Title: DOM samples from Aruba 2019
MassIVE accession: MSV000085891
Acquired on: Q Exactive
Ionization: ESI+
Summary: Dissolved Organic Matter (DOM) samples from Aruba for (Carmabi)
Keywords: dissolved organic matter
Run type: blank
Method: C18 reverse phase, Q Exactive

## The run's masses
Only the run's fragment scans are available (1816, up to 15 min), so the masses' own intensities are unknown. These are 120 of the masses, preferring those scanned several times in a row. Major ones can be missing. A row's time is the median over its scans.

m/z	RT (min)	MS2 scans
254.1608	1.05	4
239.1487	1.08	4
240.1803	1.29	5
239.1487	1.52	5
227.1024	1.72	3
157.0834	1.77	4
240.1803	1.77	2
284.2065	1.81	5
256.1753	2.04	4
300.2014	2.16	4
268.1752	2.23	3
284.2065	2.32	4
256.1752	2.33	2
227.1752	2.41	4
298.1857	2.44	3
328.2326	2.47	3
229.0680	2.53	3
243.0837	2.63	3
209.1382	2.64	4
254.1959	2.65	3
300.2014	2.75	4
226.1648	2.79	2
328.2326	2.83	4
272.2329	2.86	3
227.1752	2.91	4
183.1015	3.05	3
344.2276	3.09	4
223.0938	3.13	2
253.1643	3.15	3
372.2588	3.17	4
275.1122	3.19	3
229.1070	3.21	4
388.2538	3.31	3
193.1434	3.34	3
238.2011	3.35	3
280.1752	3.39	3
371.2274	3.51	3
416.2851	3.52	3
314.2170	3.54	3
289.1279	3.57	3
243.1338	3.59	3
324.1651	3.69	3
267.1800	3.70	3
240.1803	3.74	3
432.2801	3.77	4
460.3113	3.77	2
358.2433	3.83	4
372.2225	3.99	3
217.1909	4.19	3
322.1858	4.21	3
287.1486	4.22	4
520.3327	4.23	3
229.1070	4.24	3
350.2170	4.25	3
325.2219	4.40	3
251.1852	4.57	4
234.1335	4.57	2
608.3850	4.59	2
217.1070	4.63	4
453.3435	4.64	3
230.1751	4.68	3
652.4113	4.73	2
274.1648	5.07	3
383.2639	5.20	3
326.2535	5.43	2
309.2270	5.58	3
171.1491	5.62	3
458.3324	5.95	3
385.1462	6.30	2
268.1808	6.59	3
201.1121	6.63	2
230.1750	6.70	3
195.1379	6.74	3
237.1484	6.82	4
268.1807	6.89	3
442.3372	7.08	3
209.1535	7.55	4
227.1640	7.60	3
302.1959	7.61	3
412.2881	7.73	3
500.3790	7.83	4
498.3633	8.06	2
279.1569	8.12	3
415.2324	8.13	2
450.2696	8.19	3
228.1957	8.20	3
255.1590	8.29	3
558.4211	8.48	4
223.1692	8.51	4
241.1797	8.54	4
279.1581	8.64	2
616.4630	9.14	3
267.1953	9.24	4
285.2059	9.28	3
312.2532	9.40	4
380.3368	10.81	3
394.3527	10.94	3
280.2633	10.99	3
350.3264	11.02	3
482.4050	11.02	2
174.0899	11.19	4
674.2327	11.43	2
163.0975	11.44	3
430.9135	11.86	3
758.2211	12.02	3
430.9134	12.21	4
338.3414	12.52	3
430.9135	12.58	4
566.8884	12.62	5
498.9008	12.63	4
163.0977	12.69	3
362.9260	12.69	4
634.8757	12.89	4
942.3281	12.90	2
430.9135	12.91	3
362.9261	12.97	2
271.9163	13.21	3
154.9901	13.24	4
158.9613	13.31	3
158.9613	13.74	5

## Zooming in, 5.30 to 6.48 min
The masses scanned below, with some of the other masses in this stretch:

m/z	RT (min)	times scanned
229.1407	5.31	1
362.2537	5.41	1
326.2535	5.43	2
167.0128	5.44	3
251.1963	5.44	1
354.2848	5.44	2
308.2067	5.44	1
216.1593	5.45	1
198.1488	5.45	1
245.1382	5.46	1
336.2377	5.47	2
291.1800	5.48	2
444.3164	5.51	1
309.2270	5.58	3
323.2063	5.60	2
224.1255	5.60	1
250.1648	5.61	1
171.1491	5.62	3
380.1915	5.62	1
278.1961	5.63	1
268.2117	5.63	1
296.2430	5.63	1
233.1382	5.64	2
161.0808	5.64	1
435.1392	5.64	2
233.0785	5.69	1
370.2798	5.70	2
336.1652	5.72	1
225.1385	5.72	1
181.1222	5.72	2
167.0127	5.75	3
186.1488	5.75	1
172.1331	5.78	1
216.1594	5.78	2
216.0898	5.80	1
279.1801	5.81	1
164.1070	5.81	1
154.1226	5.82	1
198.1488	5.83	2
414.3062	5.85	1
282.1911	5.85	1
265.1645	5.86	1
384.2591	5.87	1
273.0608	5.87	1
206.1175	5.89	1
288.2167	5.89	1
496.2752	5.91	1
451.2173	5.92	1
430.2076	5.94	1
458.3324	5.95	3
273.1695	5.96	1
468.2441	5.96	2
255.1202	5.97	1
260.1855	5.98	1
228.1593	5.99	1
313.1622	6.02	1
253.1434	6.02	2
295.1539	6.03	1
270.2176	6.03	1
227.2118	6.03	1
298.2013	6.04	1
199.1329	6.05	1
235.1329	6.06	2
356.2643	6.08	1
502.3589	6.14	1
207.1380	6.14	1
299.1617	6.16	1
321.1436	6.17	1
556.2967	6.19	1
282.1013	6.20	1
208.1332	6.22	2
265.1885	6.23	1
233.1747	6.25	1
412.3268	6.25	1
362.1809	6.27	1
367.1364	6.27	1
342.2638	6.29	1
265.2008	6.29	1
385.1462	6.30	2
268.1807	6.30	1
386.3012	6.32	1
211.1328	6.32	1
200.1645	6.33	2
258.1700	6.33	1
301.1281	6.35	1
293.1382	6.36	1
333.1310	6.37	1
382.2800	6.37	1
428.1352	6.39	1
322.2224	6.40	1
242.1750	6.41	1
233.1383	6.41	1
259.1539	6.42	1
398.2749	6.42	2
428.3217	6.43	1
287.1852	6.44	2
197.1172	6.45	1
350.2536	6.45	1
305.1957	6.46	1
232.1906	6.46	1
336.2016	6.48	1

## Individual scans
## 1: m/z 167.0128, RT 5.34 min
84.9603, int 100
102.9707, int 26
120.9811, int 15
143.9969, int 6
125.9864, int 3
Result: Reads as inorganic or metal-containing ion.

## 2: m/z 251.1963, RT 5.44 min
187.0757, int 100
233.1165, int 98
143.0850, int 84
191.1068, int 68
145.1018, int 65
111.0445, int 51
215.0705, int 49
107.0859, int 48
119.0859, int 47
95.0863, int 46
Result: Tentative composition C11H27N2O4+. This spectrum alone may not be enough to confirm it.

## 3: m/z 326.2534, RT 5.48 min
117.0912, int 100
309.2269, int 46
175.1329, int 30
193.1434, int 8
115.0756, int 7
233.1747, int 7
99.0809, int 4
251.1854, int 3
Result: [M+NH4]+ of C15H32O6; a weak lead is PPG (5), CC(O)COC(C)COC(C)COC(C)COC(C)CO or something close to it. Likely class: Organooxygen compounds.
Possible structures for C15H32O6 [M+NH4]+ (probability): PPG (5), CC(O)COC(C)COC(C)COC(C)COC(C)CO: 0.33; OCCCOCCCOCCCOCCCOCCCO: 0.22; CC(O)COCC(C)OCC(C)OCC(C)OCC(C)O (in silico): 0.06; CC(O)COC(C)COCC(C)OCC(C)OCC(C)O: 0.04; CC(O)COCC(C)OC(C)COCC(C)OC(C)CO: 0.03; something else: 0.32
Fragment ions: 309.2269: C15H33O6+ (loss of NH3); 233.1747: C12H25O4+; 193.1434: C9H21O4+; 175.1329: C9H19O3+; 117.0912: C6H13O2+; 115.0756: C6H11O2+

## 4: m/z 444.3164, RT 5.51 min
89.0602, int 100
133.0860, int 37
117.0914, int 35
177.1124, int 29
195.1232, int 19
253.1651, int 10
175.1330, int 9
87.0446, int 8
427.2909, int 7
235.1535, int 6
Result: Likely formula C20H42O9 ([M+NH4]+, ion C20H46NO9+). Likely class: Organooxygen compounds.
Possible structures for C20H42O9 [M+NH4]+ (probability): CC(O)COC(C)COC(C)COC(C)COCCOCCOCCOCCO (in silico): 0.12; CC(CO)OCC(C)OCC(C)OCC(C)OCCOCCOCCOCCO (in silico): 0.09; something else: 0.79
Fragment ions: 427.2909: C20H43O9+ (loss of NH3); 253.1651: C11H25O6+; 195.1232: C8H19O5+; 177.1124: C8H17O4+; 175.1330: C9H19O3+; 133.0860: C6H13O3+; 117.0914: C6H13O2+; 89.0602: C4H9O2+; 87.0446: C4H7O2+

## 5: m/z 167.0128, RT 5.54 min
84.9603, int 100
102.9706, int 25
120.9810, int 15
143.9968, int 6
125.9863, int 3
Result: Reads as inorganic or metal-containing ion.

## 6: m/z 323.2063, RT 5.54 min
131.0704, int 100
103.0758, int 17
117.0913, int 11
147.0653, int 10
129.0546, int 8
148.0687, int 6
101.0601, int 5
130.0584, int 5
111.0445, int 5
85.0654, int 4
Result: Likely formula C15H30O7 ([M+H]+, ion C15H31O7+).
Fragment ions: 147.0653: C6H11O4+; 131.0704: C6H11O3+; 129.0546: C6H9O3+; 117.0913: C6H13O2+; 111.0445: C6H7O2+; 103.0758: C5H11O2+; 101.0601: C5H9O2+; 85.0654: C5H9O+

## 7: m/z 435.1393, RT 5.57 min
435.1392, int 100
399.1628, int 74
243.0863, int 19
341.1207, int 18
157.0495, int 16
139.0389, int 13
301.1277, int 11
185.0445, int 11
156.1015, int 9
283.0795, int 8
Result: Precursor loses HCl to 399.1628. Small ions: 139.0389 C7H7O3+. No formula scored well. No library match.

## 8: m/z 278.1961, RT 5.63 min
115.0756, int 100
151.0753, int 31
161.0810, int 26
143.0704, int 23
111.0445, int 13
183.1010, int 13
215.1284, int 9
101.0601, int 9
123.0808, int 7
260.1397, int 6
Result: Ion formula C13H28NO5+; adduct and structure open.
Fragment ions: 215.1284: C11H19O4+; 183.1010: C10H15O3+; 161.0810: C7H13O4+; 151.0753: C9H11O2+; 143.0704: C7H11O3+; 123.0808: C8H11O+; 115.0756: C6H11O2+; 111.0445: C6H7O2+; 101.0601: C5H9O2+

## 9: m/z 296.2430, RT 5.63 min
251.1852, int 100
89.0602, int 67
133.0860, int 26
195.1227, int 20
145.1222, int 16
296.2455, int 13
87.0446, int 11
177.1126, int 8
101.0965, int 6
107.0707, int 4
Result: Likely formula C14H30O5 ([M+NH4]+, ion C14H34NO5+).
Possible structures for C14H30O5 [M+NH4]+ (probability): 1-[2-[2-[2-(2-ethoxyethoxy)ethoxy]ethoxy]ethoxy]butane, CCCCOCCOCCOCCOCCOCC: 0.36; something else: 0.64
Fragment ions: 296.2455: C14H34NO5+ precursor; 251.1852: C12H27O5+ (loss of C2H7N); 195.1227: C8H19O5+; 145.1222: C8H17O2+; 133.0860: C6H13O3+; 107.0707: C4H11O3+; 101.0965: C6H13O+; 89.0602: C4H9O2+; 87.0446: C4H7O2+

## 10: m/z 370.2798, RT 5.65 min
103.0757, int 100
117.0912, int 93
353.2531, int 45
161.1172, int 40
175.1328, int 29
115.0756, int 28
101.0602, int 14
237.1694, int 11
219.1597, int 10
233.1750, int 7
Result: Likely formula C17H36O7 ([M+NH4]+, ion C17H40NO7+). Likely class: Organooxygen compounds.
Possible structures for C17H36O7 [M+NH4]+ (probability): CC(O)COC(C)COC(C)COC(C)COC(C)COCCO (in silico): 0.07; OCCCOCCCOCCCOCCCOCCOCCCO (in silico): 0.03; something else: 0.90
Fragment ions: 353.2531: C17H37O7+ (loss of NH3); 237.1694: C11H25O5+; 175.1328: C9H19O3+; 161.1172: C8H17O3+; 117.0912: C6H13O2+; 115.0756: C6H11O2+; 103.0757: C5H11O2+; 101.0602: C5H9O2+

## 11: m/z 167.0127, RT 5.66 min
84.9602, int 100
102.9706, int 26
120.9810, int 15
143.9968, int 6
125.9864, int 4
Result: Reads as inorganic or metal-containing ion.

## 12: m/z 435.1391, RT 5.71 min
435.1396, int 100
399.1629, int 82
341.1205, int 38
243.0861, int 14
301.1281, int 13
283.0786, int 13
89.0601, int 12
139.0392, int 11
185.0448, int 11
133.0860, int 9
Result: Precursor loses HCl to 399.1629. Small ions: 139.0392 C7H7O3+, 133.0860 C6H13O3+, 89.0601 C4H9O2+. No formula scored well. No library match.

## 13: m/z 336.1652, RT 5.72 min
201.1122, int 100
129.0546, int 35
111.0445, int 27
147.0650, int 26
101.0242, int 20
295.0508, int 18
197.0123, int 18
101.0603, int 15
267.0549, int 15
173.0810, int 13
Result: Likely formula C14H22O8 ([M+NH4]+, ion C14H26NO8+).
Fragment ions: 201.1122: C10H17O4+; 173.0810: C8H13O4+; 147.0650: C6H11O4+; 129.0546: C6H9O3+; 111.0445: C6H7O2+; 101.0603: C5H9O2+; 101.0242: C4H5O3+

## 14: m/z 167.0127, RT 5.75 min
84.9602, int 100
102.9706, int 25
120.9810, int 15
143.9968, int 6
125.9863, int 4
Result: Reads as inorganic or metal-containing ion.

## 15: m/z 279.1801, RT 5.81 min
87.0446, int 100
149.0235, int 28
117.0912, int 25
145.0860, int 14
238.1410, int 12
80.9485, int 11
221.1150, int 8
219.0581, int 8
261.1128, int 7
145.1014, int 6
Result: Likely formula C13H26O6 ([M+H]+, ion C13H27O6+).
Fragment ions: 145.1014: C11H13+; 145.0860: C7H13O3+; 117.0912: C6H13O2+; 87.0446: C4H7O2+

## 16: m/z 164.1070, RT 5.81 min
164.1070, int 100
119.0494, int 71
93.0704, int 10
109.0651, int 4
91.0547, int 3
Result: Ion formula C10H14NO+; adduct and structure open. Likely class: Benzene and substituted derivatives.
Fragment ions: 164.1070: C10H14NO+ precursor; 119.0494: C8H7O+ (loss of C2H7N); 109.0651: C7H9O+ (loss of C3H5N); 93.0704: C7H9+ (loss of C3H5NO); 91.0547: C7H7+ (loss of C3H7NO)

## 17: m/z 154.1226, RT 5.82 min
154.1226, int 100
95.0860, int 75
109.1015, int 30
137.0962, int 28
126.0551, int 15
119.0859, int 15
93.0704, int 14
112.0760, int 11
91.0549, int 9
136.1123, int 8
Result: Ion formula C9H16NO+; adduct and structure open.
Fragment ions: 154.1226: C9H16NO+ precursor; 137.0962: C9H13O+ (loss of NH3); 136.1123: C9H14N+ (loss of H2O); 119.0859: C9H11+ (loss of H2O + NH3); 112.0760: C6H10NO+ (loss of C3H6); 109.1015: C8H13+ (loss of CH3NO); 95.0860: C7H11+ (loss of C2H5NO); 93.0704: C7H9+ (loss of C2H7NO); 91.0549: C7H7+

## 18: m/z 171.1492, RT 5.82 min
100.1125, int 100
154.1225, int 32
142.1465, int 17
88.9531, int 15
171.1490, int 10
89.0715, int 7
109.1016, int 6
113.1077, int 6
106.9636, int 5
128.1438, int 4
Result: Ion formula C9H19N2O+; adduct and structure open. A better scan would help confirm this.
Possible structures for C9H18N2O [M+H]+ (probability): 2-[1-(aminomethyl)cyclohexyl]acetamide, NCC1(CC(N)=O)CCCCC1: 0.16; 7-(3-aminopropyl)azepan-2-one, NCCCC1CCCCC(=O)N1: 0.03; something else: 0.81
Fragment ions: 171.1490: C9H19N2O+ precursor; 154.1225: C9H16NO+ (loss of NH3); 113.1077: C6H13N2+ (loss of C3H6O); 109.1016: C8H13+ (loss of CH6N2O); 100.1125: C6H14N+ (loss of C3H5NO); 89.0715: C3H9N2O+ (loss of C6H10)

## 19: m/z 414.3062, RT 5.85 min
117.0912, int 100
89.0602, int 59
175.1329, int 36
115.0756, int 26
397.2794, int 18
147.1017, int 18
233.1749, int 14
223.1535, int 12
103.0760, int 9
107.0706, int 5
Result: Likely formula C19H40O8 ([M+NH4]+, ion C19H44NO8+).
Possible structures for C19H40O8 [M+NH4]+ (probability): CC(CO)OCC(C)OCC(C)OCC(C)OCC(C)OCCOCCO (in silico): 0.12; COCC(O)COC(C)COC(C)COC(C)COC(C)COC(C)CO: 0.05; OCCCOCCCOCCCOCCCOCCCOCCOCCO (in silico): 0.03; something else: 0.80
Fragment ions: 397.2794: C19H41O8+ (loss of NH3); 223.1535: C10H23O5+; 175.1329: C9H19O3+; 147.1017: C7H15O3+; 117.0912: C6H13O2+; 115.0756: C6H11O2+; 107.0706: C4H11O3+; 103.0760: C5H11O2+; 89.0602: C4H9O2+

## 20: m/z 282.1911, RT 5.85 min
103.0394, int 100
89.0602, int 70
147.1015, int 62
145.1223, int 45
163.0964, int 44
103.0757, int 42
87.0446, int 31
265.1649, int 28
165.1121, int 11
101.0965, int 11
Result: [M+NH4]+ of C12H24O6; best candidate, uncertain: 2-[2-[2-(2-butoxyethoxy)ethoxy]ethoxy]acetic acid, CCCCOCCOCCOCCOCC(=O)O. Likely class: Carboxylic acids and derivatives.
Possible structures for C12H24O6 [M+NH4]+ (probability): 2-[2-[2-(2-butoxyethoxy)ethoxy]ethoxy]acetic acid, CCCCOCCOCCOCCOCC(=O)O: 0.52; something else: 0.48
Fragment ions: 265.1649: C12H25O6+ (loss of NH3); 165.1121: C7H17O4+; 163.0964: C7H15O4+; 147.1015: C7H15O3+; 145.1223: C8H17O2+; 103.0757: C5H11O2+; 103.0394: C4H7O3+; 101.0965: C6H13O+; 89.0602: C4H9O2+; 87.0446: C4H7O2+

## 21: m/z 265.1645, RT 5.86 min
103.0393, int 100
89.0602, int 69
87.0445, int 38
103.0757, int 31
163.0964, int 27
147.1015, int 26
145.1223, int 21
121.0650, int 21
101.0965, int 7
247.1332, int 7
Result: Elutes with scan 20, and together they fit one molecule, C12H24O6, as [M+NH4]+ there and [M+H]+ here. So this ion is probably C12H25O6+.
Possible structures for C12H24O6 [M+H]+ (probability): 2-[2-[2-(2-butoxyethoxy)ethoxy]ethoxy]acetic acid, CCCCOCCOCCOCCOCC(=O)O: 0.18; something else: 0.82
Fragment ions: 163.0964: C7H15O4+; 147.1015: C7H15O3+; 145.1223: C8H17O2+; 121.0650: C8H9O+; 103.0757: C5H11O2+; 103.0393: C4H7O3+; 101.0965: C6H13O+; 89.0602: C4H9O2+; 87.0445: C4H7O2+

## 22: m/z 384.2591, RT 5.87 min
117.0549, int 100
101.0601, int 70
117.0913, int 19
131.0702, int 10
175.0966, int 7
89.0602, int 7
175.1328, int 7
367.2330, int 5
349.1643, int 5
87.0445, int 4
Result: Likely formula C17H34O8 ([M+NH4]+, ion C17H38NO8+). Likely class: Carboxylic acids and derivatives.
Fragment ions: 367.2330: C17H35O8+ (loss of NH3); 175.1328: C9H19O3+; 175.0966: C8H15O4+; 131.0702: C6H11O3+; 117.0913: C6H13O2+; 117.0549: C5H9O3+; 101.0601: C5H9O2+; 89.0602: C4H9O2+; 87.0445: C4H7O2+

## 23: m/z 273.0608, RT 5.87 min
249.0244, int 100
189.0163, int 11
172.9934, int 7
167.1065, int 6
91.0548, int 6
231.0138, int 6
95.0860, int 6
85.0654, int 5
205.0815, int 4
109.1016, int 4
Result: Small ions: 85.0654 C5H9O+. No formula scored well. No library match.

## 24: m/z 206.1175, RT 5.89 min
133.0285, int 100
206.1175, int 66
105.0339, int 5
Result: Ion formula C12H16NO2+; adduct and structure open. Likely class: Benzene and substituted derivatives.
Fragment ions: 206.1175: C12H16NO2+ precursor; 133.0285: C8H5O2+ (loss of C4H11N); 105.0339: C7H5O+

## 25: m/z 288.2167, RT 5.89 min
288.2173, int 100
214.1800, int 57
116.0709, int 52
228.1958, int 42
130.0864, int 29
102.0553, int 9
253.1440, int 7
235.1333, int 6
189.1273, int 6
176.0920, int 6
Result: Ion formula C15H30NO4+; adduct and structure open.
Fragment ions: 288.2173: C15H30NO4+ precursor; 228.1958: C13H26NO2+ (loss of C2H4O2); 214.1800: C12H24NO2+ (loss of C3H6O2); 189.1273: C13H17O+; 176.0920: C7H14NO4+; 130.0864: C6H12NO2+; 116.0709: C5H10NO2+; 102.0553: C4H8NO2+

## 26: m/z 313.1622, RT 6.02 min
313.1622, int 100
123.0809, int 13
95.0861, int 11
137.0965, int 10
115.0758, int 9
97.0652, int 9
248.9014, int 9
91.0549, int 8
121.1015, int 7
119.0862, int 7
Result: Likely formula C14H26O6 ([M+Na]+, ion C14H26NaO6+). Another ion of the same compound would help confirm this.
Fragment ions: 313.1622: C14H26NaO6+ precursor; 137.0965: C9H13O+; 123.0809: C8H11O+; 121.1015: C9H13+; 119.0862: C9H11+; 115.0758: C6H11O2+; 97.0652: C6H9O+; 95.0861: C7H11+; 91.0549: C7H7+

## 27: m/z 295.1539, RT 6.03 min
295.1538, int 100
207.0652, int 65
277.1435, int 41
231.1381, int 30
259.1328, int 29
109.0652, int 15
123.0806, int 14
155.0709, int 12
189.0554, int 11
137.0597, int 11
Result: Likely formula C16H22O5 ([M+H]+, ion C16H23O5+).
Fragment ions: 295.1538: C16H23O5+ precursor; 277.1435: C16H21O4+ (loss of H2O); 259.1328: C16H19O3+ (loss of 2 H2O); 231.1381: C15H19O2+ (loss of CH2O2 + H2O); 207.0652: C11H11O4+ (loss of C5H12O); 155.0709: C8H11O3+; 137.0597: C8H9O2+; 123.0806: C8H11O+; 109.0652: C7H9O+

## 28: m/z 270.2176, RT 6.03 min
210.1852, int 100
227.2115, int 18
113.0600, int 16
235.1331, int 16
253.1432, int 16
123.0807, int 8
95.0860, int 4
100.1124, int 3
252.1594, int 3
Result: Tentative composition C14H28N3O2+.
Fragment ions: 227.2115: C13H27N2O+ (loss of HNCO); 210.1852: C13H24NO+ (loss of CH4N2O); 123.0807: C8H11O+; 113.0600: C6H9O2+

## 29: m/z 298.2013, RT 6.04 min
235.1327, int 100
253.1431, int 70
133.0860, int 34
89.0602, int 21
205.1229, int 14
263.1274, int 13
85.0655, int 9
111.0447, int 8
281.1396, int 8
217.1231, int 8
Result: Likely formula C16H24O4 ([M+NH4]+, ion C16H28NO4+).
Fragment ions: 253.1431: C14H21O4+ (loss of C2H7N); 235.1327: C14H19O3+; 217.1231: C14H17O2+; 205.1229: C13H17O2+; 111.0447: C6H7O2+; 85.0655: C5H9O+

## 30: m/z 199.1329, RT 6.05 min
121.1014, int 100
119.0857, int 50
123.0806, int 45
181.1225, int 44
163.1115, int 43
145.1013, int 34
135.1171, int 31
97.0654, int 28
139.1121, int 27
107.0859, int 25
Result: Likely formula C11H18O3 ([M+H]+, ion C11H19O3+).
Fragment ions: 181.1225: C11H17O2+ (loss of H2O); 163.1115: C11H15O+ (loss of 2 H2O); 145.1013: C11H13+ (loss of 3 H2O); 139.1121: C9H15O+ (loss of C2H4O2); 135.1171: C10H15+ (loss of CH2O2 + H2O); 123.0806: C8H11O+ (loss of C3H8O2); 121.1014: C9H13+ (loss of C2H6O3); 119.0857: C9H11+; 107.0859: C8H11+ (loss of C3H8O3); 97.0654: C6H9O+

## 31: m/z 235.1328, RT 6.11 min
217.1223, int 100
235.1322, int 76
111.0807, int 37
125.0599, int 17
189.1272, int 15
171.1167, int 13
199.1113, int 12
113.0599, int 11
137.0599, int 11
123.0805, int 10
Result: Ion formula C14H19O3+; adduct and structure open.
Fragment ions: 235.1322: C14H19O3+ precursor; 217.1223: C14H17O2+ (loss of H2O); 199.1113: C14H15O+ (loss of 2 H2O); 189.1272: C13H17O+ (loss of CH2O2); 171.1167: C13H15+ (loss of CH2O2 + H2O); 137.0599: C8H9O2+ (loss of C6H10O); 125.0599: C7H9O2+; 123.0805: C8H11O+; 113.0599: C6H9O2+; 111.0807: C7H11O+

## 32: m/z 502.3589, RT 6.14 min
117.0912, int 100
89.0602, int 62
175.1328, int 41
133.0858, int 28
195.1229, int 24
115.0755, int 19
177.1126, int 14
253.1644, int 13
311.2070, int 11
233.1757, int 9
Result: Likely formula C23H48O10 ([M+NH4]+, ion C23H52NO10+). Likely class: Organooxygen compounds.
Possible structures for C23H48O10 [M+NH4]+ (probability): CC(CO)OCC(C)OCC(C)OCC(C)OCC(C)OCCOCCOCCOCCO (in silico): 0.13; something else: 0.87
Fragment ions: 311.2070: C14H31O7+; 253.1644: C11H25O6+; 233.1757: C12H25O4+; 195.1229: C8H19O5+; 177.1126: C8H17O4+; 175.1328: C9H19O3+; 133.0858: C6H13O3+; 117.0912: C6H13O2+; 115.0755: C6H11O2+; 89.0602: C4H9O2+

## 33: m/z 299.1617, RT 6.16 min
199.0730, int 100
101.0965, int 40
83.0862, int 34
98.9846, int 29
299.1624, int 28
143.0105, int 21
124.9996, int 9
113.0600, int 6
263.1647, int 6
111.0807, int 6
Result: Likely Bis(2-butoxyethyl) hydrogen phosphate, CCCCOCCOP(=O)(O)OCCOCCCC (C12H27O6P, [M+H]+). Likely class: Organic phosphoric acids and derivatives.
Possible structures for C12H27O6P [M+H]+ (probability): Bis(2-butoxyethyl) hydrogen phosphate, CCCCOCCOP(=O)(O)OCCOCCCC: 0.76; something else: 0.24
Fragment ions: 299.1624: C12H28O6P+ precursor; 199.0730: C6H16O5P+ from *OP(=O)(O)OCCOCCCC; 143.0105: C2H8O5P+; 124.9996: C2H6O4P+; 113.0600: C6H9O2+; 111.0807: C7H11O+; 101.0965: C6H13O+ from *CCOCCCC; 98.9846: H4O4P+; 83.0862: C6H11+

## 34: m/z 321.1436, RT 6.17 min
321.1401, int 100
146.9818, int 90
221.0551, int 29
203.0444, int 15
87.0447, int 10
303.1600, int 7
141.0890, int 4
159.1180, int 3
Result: Comes out with scan 33, and the two masses fit one molecule, C12H27O6P, as [M+H]+ there and [M+Na]+ here. Going by this scan only: Small ions: 87.0447 C4H7O2+. Tentative formulas, best first: C12H27NaO6P+, score 0.19. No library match.

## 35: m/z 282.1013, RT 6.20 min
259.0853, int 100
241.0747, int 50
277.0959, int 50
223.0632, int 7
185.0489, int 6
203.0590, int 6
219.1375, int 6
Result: Reads as metal adduct ion.

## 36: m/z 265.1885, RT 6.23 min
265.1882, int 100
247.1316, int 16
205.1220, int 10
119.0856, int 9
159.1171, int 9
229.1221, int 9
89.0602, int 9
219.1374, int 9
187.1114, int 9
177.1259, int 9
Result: Likely formula C13H26N2O2 ([M+Na]+, ion C13H26N2NaO2+). Likely class: Fatty Acyls. Another ion of the same compound would help confirm this.
Fragment ions: 265.1882: C13H26N2NaO2+ precursor; 177.1259: C10H18NaO+ (loss of C3H8N2O); 159.1171: C12H15+; 119.0856: C9H11+

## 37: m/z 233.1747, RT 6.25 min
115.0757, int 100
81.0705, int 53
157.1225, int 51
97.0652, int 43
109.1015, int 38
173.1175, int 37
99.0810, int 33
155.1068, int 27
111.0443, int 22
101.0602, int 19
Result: Ion formula C12H25O4+; adduct and structure open.
Fragment ions: 173.1175: C9H17O3+ (loss of C3H8O); 157.1225: C9H17O2+ (loss of C3H8O2); 155.1068: C9H15O2+; 115.0757: C6H11O2+; 111.0443: C6H7O2+; 109.1015: C8H13+; 101.0602: C5H9O2+; 99.0810: C6H11O+; 97.0652: C6H9O+; 81.0705: C6H9+

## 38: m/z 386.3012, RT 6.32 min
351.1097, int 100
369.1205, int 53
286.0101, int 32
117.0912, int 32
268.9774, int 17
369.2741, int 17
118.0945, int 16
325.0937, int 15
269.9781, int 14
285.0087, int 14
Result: Small ions: 117.0912 C6H13O2+. No formula scored well. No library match.

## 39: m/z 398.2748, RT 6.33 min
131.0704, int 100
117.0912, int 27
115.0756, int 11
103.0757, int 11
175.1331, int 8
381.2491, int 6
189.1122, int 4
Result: Likely formula C18H36O8 ([M+NH4]+, ion C18H40NO8+). Likely class: Organooxygen compounds.
Possible structures for C18H36O8 [M+NH4]+ (probability): CC(O)COC(C)COC(C)COC(C)COC(C)COC(C)C(=O)O (in silico): 0.14; CC(O)COC(C)COC(C)COC(C)C(=O)OC(C)COC(C)CO: 0.05; something else: 0.81
Fragment ions: 381.2491: C18H37O8+ (loss of NH3); 175.1331: C9H19O3+; 131.0704: C6H11O3+; 117.0912: C6H13O2+; 115.0756: C6H11O2+; 103.0757: C5H11O2+

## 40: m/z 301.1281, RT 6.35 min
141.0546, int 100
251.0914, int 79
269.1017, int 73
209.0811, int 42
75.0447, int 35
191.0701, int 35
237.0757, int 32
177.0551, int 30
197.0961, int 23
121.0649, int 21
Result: Likely formula C14H20O7 ([M+H]+, ion C14H21O7+).
Fragment ions: 269.1017: C13H17O6+ (loss of CH4O); 251.0914: C13H15O5+; 237.0757: C12H13O5+; 209.0811: C11H13O4+ (loss of C3H8O3); 191.0701: C11H11O3+; 141.0546: C7H9O3+; 121.0649: C8H9O+; 75.0447: C3H7O2+

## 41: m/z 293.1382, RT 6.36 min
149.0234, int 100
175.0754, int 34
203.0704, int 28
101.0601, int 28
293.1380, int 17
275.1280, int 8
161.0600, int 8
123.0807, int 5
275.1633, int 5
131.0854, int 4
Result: Ion formula C16H21O5+; adduct and structure open.
Fragment ions: 293.1380: C16H21O5+ precursor; 275.1280: C16H19O4+ (loss of H2O); 203.0704: C12H11O3+ (loss of C4H10O2); 175.0754: C11H11O2+; 161.0600: C10H9O2+; 149.0234: C8H5O3+; 123.0807: C8H11O+; 101.0601: C5H9O2+

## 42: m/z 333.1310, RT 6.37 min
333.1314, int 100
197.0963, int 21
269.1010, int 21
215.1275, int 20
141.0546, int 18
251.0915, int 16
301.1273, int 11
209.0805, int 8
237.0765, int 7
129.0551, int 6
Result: Tentative composition C16H22NaO6+.
Possible structures for C16H22O6 [M+Na]+ (probability): CCCCC(C=CC1OC(=O)C=CC1OC(C)=O)OC(C)=O: 0.07; Dihydropyrenophorin, CC1CCC(=O)C=CC(=O)OC(C)CCC(O)C=CC(=O)O1: 0.03; something else: 0.90
Fragment ions: 333.1314: C16H22NaO6+ precursor; 269.1010: C11H18NaO6+ (loss of C5H4); 251.0915: C13H15O5+ (loss of C3H7NaO); 237.0765: C12H13O5+ (loss of C4H9NaO); 215.1275: C11H19O4+; 209.0805: C11H13O4+; 197.0963: C14H13O+; 141.0546: C7H9O3+; 129.0551: C6H9O3+

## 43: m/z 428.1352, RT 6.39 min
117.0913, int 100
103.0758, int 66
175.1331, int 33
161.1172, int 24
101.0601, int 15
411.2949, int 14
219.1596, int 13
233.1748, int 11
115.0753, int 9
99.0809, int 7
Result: Small ions: 161.1172 C8H17O3+, 117.0913 C6H13O2+, 115.0753 C6H11O2+, 103.0758 C5H11O2+, 101.0601 C5H9O2+, 99.0809 C6H11O+. No formula scored well. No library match.

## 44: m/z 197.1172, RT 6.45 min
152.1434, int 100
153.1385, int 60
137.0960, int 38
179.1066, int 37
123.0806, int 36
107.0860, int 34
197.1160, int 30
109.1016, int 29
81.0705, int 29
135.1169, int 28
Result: Ion formula C11H17O3+; adduct and structure open. A better scan would help confirm this.
Fragment ions: 197.1160: C11H17O3+ precursor; 179.1066: C11H15O2+ (loss of H2O); 137.0960: C9H13O+ (loss of C2H4O2); 135.1169: C10H15+ (loss of CH2O3); 123.0806: C8H11O+ (loss of C3H6O2); 109.1016: C8H13+ (loss of C3H4O3); 107.0860: C8H11+ (loss of C3H6O3); 81.0705: C6H9+

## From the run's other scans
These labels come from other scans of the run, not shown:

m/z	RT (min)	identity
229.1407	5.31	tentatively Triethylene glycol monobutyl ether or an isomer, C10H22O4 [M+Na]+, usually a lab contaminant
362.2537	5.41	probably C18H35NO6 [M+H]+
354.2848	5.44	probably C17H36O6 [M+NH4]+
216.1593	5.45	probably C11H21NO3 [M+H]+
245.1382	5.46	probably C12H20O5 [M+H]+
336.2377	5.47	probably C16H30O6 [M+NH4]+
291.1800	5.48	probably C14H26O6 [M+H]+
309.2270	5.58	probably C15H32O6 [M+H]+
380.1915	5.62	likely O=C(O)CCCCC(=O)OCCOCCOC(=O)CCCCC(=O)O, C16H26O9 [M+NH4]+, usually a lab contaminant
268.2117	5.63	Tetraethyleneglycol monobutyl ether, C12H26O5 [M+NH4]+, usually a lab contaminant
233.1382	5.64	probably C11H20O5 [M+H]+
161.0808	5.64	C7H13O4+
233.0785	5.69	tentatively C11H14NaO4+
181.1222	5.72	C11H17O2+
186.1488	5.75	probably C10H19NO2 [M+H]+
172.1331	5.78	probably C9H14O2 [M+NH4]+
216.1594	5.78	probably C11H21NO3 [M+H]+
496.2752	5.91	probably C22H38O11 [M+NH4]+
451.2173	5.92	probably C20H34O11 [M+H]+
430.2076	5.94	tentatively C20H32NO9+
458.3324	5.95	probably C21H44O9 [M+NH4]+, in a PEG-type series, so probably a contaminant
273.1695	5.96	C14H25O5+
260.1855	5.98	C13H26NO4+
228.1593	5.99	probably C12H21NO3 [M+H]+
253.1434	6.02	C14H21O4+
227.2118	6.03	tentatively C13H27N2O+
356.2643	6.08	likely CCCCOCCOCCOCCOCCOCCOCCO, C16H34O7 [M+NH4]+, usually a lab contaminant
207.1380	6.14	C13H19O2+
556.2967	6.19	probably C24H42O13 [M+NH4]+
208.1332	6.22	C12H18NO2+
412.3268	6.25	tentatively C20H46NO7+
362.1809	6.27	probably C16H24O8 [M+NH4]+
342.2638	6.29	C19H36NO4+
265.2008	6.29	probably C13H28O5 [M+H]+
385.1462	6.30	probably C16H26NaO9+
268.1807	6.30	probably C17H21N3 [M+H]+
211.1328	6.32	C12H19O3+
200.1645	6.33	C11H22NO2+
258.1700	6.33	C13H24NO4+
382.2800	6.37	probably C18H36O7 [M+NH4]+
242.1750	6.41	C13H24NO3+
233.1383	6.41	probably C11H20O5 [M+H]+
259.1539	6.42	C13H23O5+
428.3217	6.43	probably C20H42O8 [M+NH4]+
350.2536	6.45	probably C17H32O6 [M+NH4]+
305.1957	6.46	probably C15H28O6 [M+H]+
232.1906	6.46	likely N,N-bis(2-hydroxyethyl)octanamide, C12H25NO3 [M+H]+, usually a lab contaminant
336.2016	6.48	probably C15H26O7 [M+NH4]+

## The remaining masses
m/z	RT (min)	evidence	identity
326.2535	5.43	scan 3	tentatively PPG (5) or an isomer, C15H32O6 [M+NH4]+, usually a lab contaminant
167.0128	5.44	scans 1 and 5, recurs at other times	probably an inorganic or metal-containing ion (perhaps background, or a peak's tail)
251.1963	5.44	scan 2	tentatively C11H27N2O4+
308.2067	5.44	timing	probably [M+NH4]+ of the molecule that gives 291.1800 (C14H26O6)
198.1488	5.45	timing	probably [M+H-H2O]+ of the molecule that gives 216.1593 (C11H21NO3)
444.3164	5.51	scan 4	probably C20H42O9 [M+NH4]+
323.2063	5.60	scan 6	probably C15H30O7 [M+H]+
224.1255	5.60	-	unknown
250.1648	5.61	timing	probably [M+NH4]+ of the molecule that gives 233.1382 (C11H20O5)
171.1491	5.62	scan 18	probably C9H19N2O+
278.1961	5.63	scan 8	C13H28NO5+
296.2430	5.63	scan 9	probably C14H30O5 [M+NH4]+
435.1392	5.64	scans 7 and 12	unknown
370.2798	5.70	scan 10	probably C17H36O7 [M+NH4]+, in a PEG-type series, so probably a contaminant
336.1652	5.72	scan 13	probably C14H22O8 [M+NH4]+
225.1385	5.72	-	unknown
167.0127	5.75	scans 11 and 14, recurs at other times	probably an inorganic or metal-containing ion (perhaps background, or a peak's tail)
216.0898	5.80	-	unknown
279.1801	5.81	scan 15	probably C13H26O6 [M+H]+
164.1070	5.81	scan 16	C10H14NO+
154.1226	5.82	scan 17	C9H16NO+
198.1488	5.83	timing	probably [M+H-H2O]+ of the molecule that gives 216.1594 (C11H21NO3)
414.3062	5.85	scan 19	probably C19H40O8 [M+NH4]+, in a PEG-type series, so probably a contaminant
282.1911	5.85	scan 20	tentatively 2-[2-[2-(2-butoxyethoxy)ethoxy]ethoxy]acetic acid, C12H24O6 [M+NH4]+, usually a lab contaminant
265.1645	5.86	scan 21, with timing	probably [M+H]+ of the molecule that gives 282.1911 (C12H24O6), usually a lab contaminant
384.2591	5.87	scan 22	probably C17H34O8 [M+NH4]+
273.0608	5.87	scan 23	unknown
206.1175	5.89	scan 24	C12H16NO2+
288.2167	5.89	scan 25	C15H30NO4+
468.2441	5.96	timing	probably [M+NH4]+ of the molecule that gives 451.2173 (C20H34O11)
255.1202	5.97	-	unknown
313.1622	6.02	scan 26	probably C14H26O6 [M+Na]+
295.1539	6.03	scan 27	probably C16H22O5 [M+H]+
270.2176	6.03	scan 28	tentatively C14H28N3O2+
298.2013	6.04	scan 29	probably C16H24O4 [M+NH4]+
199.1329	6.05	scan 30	probably C11H18O3 [M+H]+
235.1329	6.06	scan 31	C14H19O3+
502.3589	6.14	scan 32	probably C23H48O10 [M+NH4]+, in a PEG-type series, so probably a contaminant
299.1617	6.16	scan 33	likely Bis(2-butoxyethyl) hydrogen phosphate, C12H27O6P [M+H]+, usually a lab contaminant
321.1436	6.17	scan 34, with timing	probably [M+Na]+ of the molecule that gives 299.1617 (likely Bis(2-butoxyethyl) hydrogen phosphate), usually a lab contaminant
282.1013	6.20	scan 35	probably a metal adduct ion
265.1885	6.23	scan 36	probably C13H26N2O2 [M+Na]+
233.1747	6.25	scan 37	C12H25O4+
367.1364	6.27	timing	probably [M+Na]+ of the molecule that gives 362.1809 (C16H24O8)
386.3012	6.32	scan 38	unknown
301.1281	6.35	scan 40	probably C14H20O7 [M+H]+
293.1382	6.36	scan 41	C16H21O5+
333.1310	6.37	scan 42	tentatively C16H22NaO6+
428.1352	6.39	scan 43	unknown
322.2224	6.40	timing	probably [M+NH4]+ of the molecule that gives 305.1957 (C15H28O6)
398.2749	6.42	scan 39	probably C18H36O8 [M+NH4]+
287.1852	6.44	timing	probably [M+H-H2O]+ of the molecule that gives 305.1957 (C15H28O6)
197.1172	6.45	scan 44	probably C11H17O3+

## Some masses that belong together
- At 5.45 min, 2 masses probably come from one molecule, C11H21NO3: 216.1593 [M+H]+ and 198.1488 [M+H-H2O]+.
- At 5.48 min, 2 masses probably come from one molecule, C14H26O6: 291.1800 [M+H]+ and 308.2067 [M+NH4]+.
- At 5.64 min, 2 masses probably come from one molecule, C11H20O5: 233.1382 [M+H]+ and 250.1648 [M+NH4]+.
- At 5.78 min, 2 masses probably come from one molecule, C11H21NO3: 216.1594 [M+H]+ and 198.1488 [M+H-H2O]+.
- At 5.85 min, 2 masses probably come from one molecule, tentatively 2-[2-[2-(2-butoxyethoxy)ethoxy]ethoxy]acetic acid (C12H24O6), usually a lab contaminant: 282.1911 [M+NH4]+ and 265.1645 [M+H]+.
- At 5.92 min, 2 masses probably come from one molecule, C20H34O11: 451.2173 [M+H]+ and 468.2441 [M+NH4]+.
- At 6.16 min, 2 masses probably come from one molecule, likely Bis(2-butoxyethyl) hydrogen phosphate (C12H27O6P), usually a lab contaminant: 299.1617 [M+H]+ and 321.1436 [M+Na]+.
- At 6.27 min, 2 masses probably come from one molecule, C16H24O8: 362.1809 [M+NH4]+ and 367.1364 [M+Na]+.
- At 6.46 min, 3 masses probably come from one molecule, C15H28O6: 305.1957 [M+H]+, 322.2224 [M+NH4]+ and 287.1852 [M+H-H2O]+.